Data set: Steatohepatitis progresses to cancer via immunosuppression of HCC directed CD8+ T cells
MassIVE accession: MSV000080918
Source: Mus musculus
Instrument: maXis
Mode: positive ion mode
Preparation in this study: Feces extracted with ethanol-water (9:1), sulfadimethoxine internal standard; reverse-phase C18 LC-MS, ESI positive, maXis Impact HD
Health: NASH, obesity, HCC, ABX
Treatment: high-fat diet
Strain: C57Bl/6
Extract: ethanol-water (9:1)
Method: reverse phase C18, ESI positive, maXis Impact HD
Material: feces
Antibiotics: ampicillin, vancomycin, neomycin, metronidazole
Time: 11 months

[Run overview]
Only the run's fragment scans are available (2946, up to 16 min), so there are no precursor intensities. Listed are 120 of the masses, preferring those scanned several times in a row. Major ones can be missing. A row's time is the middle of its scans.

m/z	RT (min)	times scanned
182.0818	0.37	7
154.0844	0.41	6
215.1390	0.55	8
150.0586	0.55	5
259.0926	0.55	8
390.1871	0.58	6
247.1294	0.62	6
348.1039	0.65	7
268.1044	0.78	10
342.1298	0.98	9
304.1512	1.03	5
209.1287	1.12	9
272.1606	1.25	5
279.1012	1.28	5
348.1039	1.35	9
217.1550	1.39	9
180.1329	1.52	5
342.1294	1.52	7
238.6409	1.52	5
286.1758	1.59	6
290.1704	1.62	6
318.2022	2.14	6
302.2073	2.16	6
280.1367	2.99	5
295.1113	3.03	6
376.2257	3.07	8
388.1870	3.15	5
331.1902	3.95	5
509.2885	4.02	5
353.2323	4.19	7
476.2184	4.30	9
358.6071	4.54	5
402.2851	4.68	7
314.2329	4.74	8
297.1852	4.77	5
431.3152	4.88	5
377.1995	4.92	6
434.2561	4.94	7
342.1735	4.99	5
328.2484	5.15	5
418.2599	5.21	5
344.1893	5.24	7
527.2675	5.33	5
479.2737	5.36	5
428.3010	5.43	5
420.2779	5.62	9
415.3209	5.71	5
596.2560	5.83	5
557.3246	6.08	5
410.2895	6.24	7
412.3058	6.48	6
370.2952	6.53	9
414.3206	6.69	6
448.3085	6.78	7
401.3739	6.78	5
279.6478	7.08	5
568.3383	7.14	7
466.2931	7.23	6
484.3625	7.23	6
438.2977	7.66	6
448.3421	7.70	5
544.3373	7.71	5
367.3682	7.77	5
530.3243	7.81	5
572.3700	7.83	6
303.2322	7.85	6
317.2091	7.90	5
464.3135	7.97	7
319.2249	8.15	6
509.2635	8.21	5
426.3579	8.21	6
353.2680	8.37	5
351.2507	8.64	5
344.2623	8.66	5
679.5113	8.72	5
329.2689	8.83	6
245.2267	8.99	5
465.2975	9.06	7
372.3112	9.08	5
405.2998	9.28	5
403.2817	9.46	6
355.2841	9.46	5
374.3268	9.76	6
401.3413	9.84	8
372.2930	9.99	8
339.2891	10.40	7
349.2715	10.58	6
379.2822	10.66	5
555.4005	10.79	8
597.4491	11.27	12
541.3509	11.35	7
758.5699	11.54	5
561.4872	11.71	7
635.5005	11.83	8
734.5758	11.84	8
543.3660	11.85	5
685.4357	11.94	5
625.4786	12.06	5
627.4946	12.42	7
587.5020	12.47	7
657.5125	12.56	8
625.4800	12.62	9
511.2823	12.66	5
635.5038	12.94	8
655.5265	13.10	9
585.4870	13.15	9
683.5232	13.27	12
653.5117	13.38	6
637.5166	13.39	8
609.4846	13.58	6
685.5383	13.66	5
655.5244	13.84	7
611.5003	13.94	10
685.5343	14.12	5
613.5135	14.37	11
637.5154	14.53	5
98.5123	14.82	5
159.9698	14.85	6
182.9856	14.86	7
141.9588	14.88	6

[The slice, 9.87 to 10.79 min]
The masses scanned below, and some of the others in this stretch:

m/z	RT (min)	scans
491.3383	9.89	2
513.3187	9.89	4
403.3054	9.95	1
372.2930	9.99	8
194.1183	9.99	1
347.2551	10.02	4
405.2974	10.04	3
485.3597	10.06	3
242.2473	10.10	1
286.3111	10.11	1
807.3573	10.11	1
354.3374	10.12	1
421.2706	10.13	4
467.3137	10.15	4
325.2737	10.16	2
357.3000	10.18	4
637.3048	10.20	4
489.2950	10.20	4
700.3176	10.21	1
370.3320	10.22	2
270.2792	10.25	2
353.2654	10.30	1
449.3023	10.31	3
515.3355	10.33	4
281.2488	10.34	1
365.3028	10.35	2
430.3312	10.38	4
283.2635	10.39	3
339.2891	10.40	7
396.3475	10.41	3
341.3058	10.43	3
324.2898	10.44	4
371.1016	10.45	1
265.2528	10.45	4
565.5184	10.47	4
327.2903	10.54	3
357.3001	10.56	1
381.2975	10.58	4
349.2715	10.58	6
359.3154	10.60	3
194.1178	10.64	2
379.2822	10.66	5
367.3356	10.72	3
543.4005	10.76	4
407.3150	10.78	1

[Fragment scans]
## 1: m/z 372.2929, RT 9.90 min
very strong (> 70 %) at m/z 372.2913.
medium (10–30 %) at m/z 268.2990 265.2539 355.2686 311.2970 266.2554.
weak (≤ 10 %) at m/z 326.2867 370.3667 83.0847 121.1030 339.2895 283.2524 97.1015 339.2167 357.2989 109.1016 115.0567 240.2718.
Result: Tentative composition C21H42NO2S+.

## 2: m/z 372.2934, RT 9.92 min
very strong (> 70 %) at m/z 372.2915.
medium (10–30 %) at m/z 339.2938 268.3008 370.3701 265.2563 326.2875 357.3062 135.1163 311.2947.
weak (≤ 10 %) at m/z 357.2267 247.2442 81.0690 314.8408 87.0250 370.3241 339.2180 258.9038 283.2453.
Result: Composition C21H42NO2S+; not identified further. A better scan would help confirm this.

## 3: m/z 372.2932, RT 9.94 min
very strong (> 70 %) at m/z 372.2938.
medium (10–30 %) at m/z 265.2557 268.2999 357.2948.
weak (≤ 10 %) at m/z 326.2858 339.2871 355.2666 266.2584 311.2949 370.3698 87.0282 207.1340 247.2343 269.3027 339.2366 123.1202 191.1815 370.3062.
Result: Composition C21H42NO2S+; not identified further. A better scan would help confirm this.

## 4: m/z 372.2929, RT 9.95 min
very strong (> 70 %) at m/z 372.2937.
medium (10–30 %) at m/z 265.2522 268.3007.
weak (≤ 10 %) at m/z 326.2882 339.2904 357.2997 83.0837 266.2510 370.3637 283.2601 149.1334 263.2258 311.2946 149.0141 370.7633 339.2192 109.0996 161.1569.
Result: Tentative composition C21H42NO2S+.

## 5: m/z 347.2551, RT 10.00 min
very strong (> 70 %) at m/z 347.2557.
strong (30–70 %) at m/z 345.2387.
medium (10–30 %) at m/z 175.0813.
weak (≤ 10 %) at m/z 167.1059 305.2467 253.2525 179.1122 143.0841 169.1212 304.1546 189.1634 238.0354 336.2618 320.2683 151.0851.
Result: Tentative composition C20H36NaO3+. A better scan would help confirm this.

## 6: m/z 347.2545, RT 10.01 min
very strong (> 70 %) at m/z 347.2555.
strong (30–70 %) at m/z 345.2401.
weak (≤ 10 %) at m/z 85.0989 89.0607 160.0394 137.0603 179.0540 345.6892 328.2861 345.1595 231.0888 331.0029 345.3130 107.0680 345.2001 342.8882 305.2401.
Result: Tentative composition C20H36NaO3+. A better scan would help confirm this.

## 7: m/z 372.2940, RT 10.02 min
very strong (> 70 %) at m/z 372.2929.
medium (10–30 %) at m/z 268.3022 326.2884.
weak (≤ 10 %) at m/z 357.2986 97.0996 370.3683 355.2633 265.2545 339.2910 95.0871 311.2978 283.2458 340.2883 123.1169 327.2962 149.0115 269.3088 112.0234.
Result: Composition C21H42NO2S+; not identified further. A better scan would help confirm this.

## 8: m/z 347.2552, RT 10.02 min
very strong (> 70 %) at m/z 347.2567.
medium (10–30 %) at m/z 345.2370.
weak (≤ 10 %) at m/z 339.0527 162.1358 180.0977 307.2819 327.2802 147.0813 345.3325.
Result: Tentative composition C20H36NaO3+. A better scan would help confirm this.

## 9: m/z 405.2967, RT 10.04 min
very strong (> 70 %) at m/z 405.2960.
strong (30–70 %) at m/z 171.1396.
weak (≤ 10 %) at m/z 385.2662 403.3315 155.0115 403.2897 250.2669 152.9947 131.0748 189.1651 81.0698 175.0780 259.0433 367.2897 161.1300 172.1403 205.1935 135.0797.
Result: By mass alone: 81.0698 C6H9+. Formula: undetermined. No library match.

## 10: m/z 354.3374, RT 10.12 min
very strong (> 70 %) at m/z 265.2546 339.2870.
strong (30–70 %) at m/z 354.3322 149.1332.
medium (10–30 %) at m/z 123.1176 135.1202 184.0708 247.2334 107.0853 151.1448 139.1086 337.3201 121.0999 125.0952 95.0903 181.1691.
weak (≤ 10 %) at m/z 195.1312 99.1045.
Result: By mass alone: 149.1332 C11H17+, 123.1176 C9H15+, 107.0853 C8H11+. Formula: undetermined. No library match.

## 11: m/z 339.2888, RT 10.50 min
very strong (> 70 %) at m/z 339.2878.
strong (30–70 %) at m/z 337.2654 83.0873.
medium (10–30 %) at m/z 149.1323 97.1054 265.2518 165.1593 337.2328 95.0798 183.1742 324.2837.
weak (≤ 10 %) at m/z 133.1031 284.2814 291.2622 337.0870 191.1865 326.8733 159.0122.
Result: Composition C21H39O3+; not identified further. A better scan would help confirm this.

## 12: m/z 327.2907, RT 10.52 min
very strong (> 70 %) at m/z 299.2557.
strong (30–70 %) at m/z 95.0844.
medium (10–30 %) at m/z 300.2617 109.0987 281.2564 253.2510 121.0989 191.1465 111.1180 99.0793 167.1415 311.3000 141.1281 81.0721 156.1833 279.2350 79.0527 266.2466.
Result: Tentative composition C20H39O3+. A better scan would help confirm this.

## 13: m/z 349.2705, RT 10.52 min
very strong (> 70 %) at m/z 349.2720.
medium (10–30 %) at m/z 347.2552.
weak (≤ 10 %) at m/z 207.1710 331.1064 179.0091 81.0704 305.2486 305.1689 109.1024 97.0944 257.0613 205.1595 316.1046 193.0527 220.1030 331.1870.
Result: Tentative composition C20H38NaO3+. This ion alone may not settle the call.

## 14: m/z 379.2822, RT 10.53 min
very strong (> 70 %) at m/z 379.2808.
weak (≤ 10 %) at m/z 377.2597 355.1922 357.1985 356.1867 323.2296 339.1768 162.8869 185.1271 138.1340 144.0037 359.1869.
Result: Composition C21H40NaO4+; not identified further. This ion alone may not settle the call.

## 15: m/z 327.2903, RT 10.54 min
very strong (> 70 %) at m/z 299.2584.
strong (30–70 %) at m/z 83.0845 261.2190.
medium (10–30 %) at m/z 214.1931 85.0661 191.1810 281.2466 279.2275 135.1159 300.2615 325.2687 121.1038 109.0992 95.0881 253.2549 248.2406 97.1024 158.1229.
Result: Tentative composition C20H39O3+.

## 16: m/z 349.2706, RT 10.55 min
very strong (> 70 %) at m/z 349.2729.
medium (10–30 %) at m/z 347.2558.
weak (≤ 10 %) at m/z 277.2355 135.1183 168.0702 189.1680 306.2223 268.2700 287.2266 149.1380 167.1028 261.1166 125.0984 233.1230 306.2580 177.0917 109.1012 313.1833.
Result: Tentative composition C20H38NaO3+. This ion alone may not settle the call.

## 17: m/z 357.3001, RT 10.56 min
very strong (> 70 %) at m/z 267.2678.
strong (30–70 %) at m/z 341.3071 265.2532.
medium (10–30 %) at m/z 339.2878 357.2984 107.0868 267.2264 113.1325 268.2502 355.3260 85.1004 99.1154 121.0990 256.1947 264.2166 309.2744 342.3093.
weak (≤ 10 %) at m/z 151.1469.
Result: Composition C21H41O4+; not identified further.
Assigned peaks: 357.2984 = C21H41O4+ (precursor); 339.2878 = C21H39O3+; 267.2678 = C18H35O+; 265.2532 = C18H33O+; 113.1325 = C8H17+; 85.1004 = C6H13+

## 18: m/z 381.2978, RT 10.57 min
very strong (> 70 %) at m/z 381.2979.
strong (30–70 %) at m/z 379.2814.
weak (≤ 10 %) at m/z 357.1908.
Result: Tentative composition C21H42NaO4+.

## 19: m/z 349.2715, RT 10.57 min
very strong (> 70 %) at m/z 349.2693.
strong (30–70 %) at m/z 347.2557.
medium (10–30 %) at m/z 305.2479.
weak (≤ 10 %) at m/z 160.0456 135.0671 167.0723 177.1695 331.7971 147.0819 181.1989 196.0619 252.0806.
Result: Composition C20H38NaO3+; not identified further. This ion alone may not settle the call.

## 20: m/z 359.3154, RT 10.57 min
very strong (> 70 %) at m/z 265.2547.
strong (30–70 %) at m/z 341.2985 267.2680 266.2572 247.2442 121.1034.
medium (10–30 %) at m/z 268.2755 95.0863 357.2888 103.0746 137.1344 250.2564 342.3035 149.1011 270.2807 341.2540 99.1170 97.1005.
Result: Composition C21H43O4+; not identified further.

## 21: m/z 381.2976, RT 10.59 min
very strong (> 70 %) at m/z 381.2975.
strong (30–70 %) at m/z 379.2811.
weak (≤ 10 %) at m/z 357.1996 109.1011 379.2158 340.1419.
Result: Tentative composition C21H42NaO4+. A better scan would help confirm this.

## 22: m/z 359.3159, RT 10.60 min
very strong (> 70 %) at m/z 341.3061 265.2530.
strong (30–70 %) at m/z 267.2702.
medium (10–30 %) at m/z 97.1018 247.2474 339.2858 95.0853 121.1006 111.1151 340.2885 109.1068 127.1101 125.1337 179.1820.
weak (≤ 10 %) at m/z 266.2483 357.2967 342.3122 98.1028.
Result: Composition C21H43O4+; not identified further. A better scan would help confirm this.
Assigned peaks: 341.3061 = C21H41O3+; 265.2530 = C18H33O+; 121.1006 = C9H13+; 97.1018 = C7H13+; 95.0853 = C7H11+

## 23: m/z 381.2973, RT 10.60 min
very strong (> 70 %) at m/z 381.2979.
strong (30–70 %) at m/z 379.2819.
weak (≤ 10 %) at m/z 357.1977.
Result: Tentative composition C21H42NaO4+. A better scan would help confirm this.

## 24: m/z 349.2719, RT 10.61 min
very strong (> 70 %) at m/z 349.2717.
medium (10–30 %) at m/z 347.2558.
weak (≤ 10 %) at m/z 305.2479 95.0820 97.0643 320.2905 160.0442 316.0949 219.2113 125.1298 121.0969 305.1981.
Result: Tentative composition C22H37O3+. A better scan would help confirm this.

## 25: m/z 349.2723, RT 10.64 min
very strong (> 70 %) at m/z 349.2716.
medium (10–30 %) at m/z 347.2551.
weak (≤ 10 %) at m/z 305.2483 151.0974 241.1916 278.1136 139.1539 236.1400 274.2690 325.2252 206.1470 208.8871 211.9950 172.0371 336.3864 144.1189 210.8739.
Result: Tentative composition C22H37O3+. A better scan would help confirm this.

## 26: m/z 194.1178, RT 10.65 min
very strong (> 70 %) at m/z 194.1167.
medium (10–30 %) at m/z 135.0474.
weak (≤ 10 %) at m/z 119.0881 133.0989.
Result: Composition C11H16NO2+; not identified further.

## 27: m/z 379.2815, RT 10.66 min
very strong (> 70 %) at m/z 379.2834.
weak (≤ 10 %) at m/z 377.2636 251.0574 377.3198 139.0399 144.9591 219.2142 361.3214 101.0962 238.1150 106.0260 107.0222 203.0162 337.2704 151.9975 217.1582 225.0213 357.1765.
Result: Neutral losses: C2H2O to 337.2704. By mass alone: 101.0962 C6H13O+. Formula: undetermined. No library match.

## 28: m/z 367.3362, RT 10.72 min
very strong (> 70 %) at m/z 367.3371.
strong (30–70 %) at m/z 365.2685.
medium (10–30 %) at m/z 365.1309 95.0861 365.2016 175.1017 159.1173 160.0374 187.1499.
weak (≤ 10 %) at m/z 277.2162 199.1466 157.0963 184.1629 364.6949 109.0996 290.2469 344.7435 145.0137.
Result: Tentative composition C27H43+. A better scan would help confirm this.

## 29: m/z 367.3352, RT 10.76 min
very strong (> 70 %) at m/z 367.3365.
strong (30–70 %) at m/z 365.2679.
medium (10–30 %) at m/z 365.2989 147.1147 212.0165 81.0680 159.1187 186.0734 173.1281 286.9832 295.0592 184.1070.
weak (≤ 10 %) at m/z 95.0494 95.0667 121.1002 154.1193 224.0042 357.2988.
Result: Tentative composition C27H43+. A better scan would help confirm this. Some main peaks are unassigned, so the spectrum may be mixed.

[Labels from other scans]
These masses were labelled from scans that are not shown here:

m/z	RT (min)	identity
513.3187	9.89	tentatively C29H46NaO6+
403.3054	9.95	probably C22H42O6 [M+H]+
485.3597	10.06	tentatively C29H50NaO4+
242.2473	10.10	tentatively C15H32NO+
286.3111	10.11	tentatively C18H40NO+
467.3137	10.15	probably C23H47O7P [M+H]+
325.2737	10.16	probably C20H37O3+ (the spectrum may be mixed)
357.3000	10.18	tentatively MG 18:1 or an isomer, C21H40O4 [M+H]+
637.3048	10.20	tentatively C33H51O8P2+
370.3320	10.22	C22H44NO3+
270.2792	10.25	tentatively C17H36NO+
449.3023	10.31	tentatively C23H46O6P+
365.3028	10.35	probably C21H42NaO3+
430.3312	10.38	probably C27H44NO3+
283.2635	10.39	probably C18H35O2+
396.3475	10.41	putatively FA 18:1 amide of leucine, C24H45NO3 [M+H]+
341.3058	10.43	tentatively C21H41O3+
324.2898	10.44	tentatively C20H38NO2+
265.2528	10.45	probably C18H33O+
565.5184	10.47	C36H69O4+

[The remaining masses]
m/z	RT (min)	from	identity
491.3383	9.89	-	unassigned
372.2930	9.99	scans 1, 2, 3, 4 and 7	tentatively C21H42NO2S+
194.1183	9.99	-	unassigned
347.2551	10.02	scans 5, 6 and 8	tentatively C20H36NaO3+
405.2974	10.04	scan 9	unassigned
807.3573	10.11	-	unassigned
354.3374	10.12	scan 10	unassigned
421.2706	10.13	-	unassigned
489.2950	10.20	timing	probably [M+Na]+ of the molecule that gives 467.3137 (C23H47O7P)
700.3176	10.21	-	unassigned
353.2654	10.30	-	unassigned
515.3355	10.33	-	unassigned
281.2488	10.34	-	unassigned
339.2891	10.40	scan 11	probably C21H39O3+
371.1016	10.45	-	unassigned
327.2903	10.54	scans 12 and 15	tentatively C20H39O3+
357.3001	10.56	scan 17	C21H41O4+
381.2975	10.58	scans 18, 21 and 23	tentatively C21H42NaO4+
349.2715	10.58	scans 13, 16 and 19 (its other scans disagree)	tentatively C20H38NaO3+
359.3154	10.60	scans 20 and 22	probably C21H43O4+
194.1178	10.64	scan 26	probably C11H16NO2+
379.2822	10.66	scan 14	probably C21H40NaO4+
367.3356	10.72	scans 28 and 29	tentatively C27H43+
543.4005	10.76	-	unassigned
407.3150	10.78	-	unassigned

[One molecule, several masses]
- At 10.15 min, 2 masses probably come from one molecule, C23H47O7P: 467.3137 [M+H]+ and 489.2950 [M+Na]+.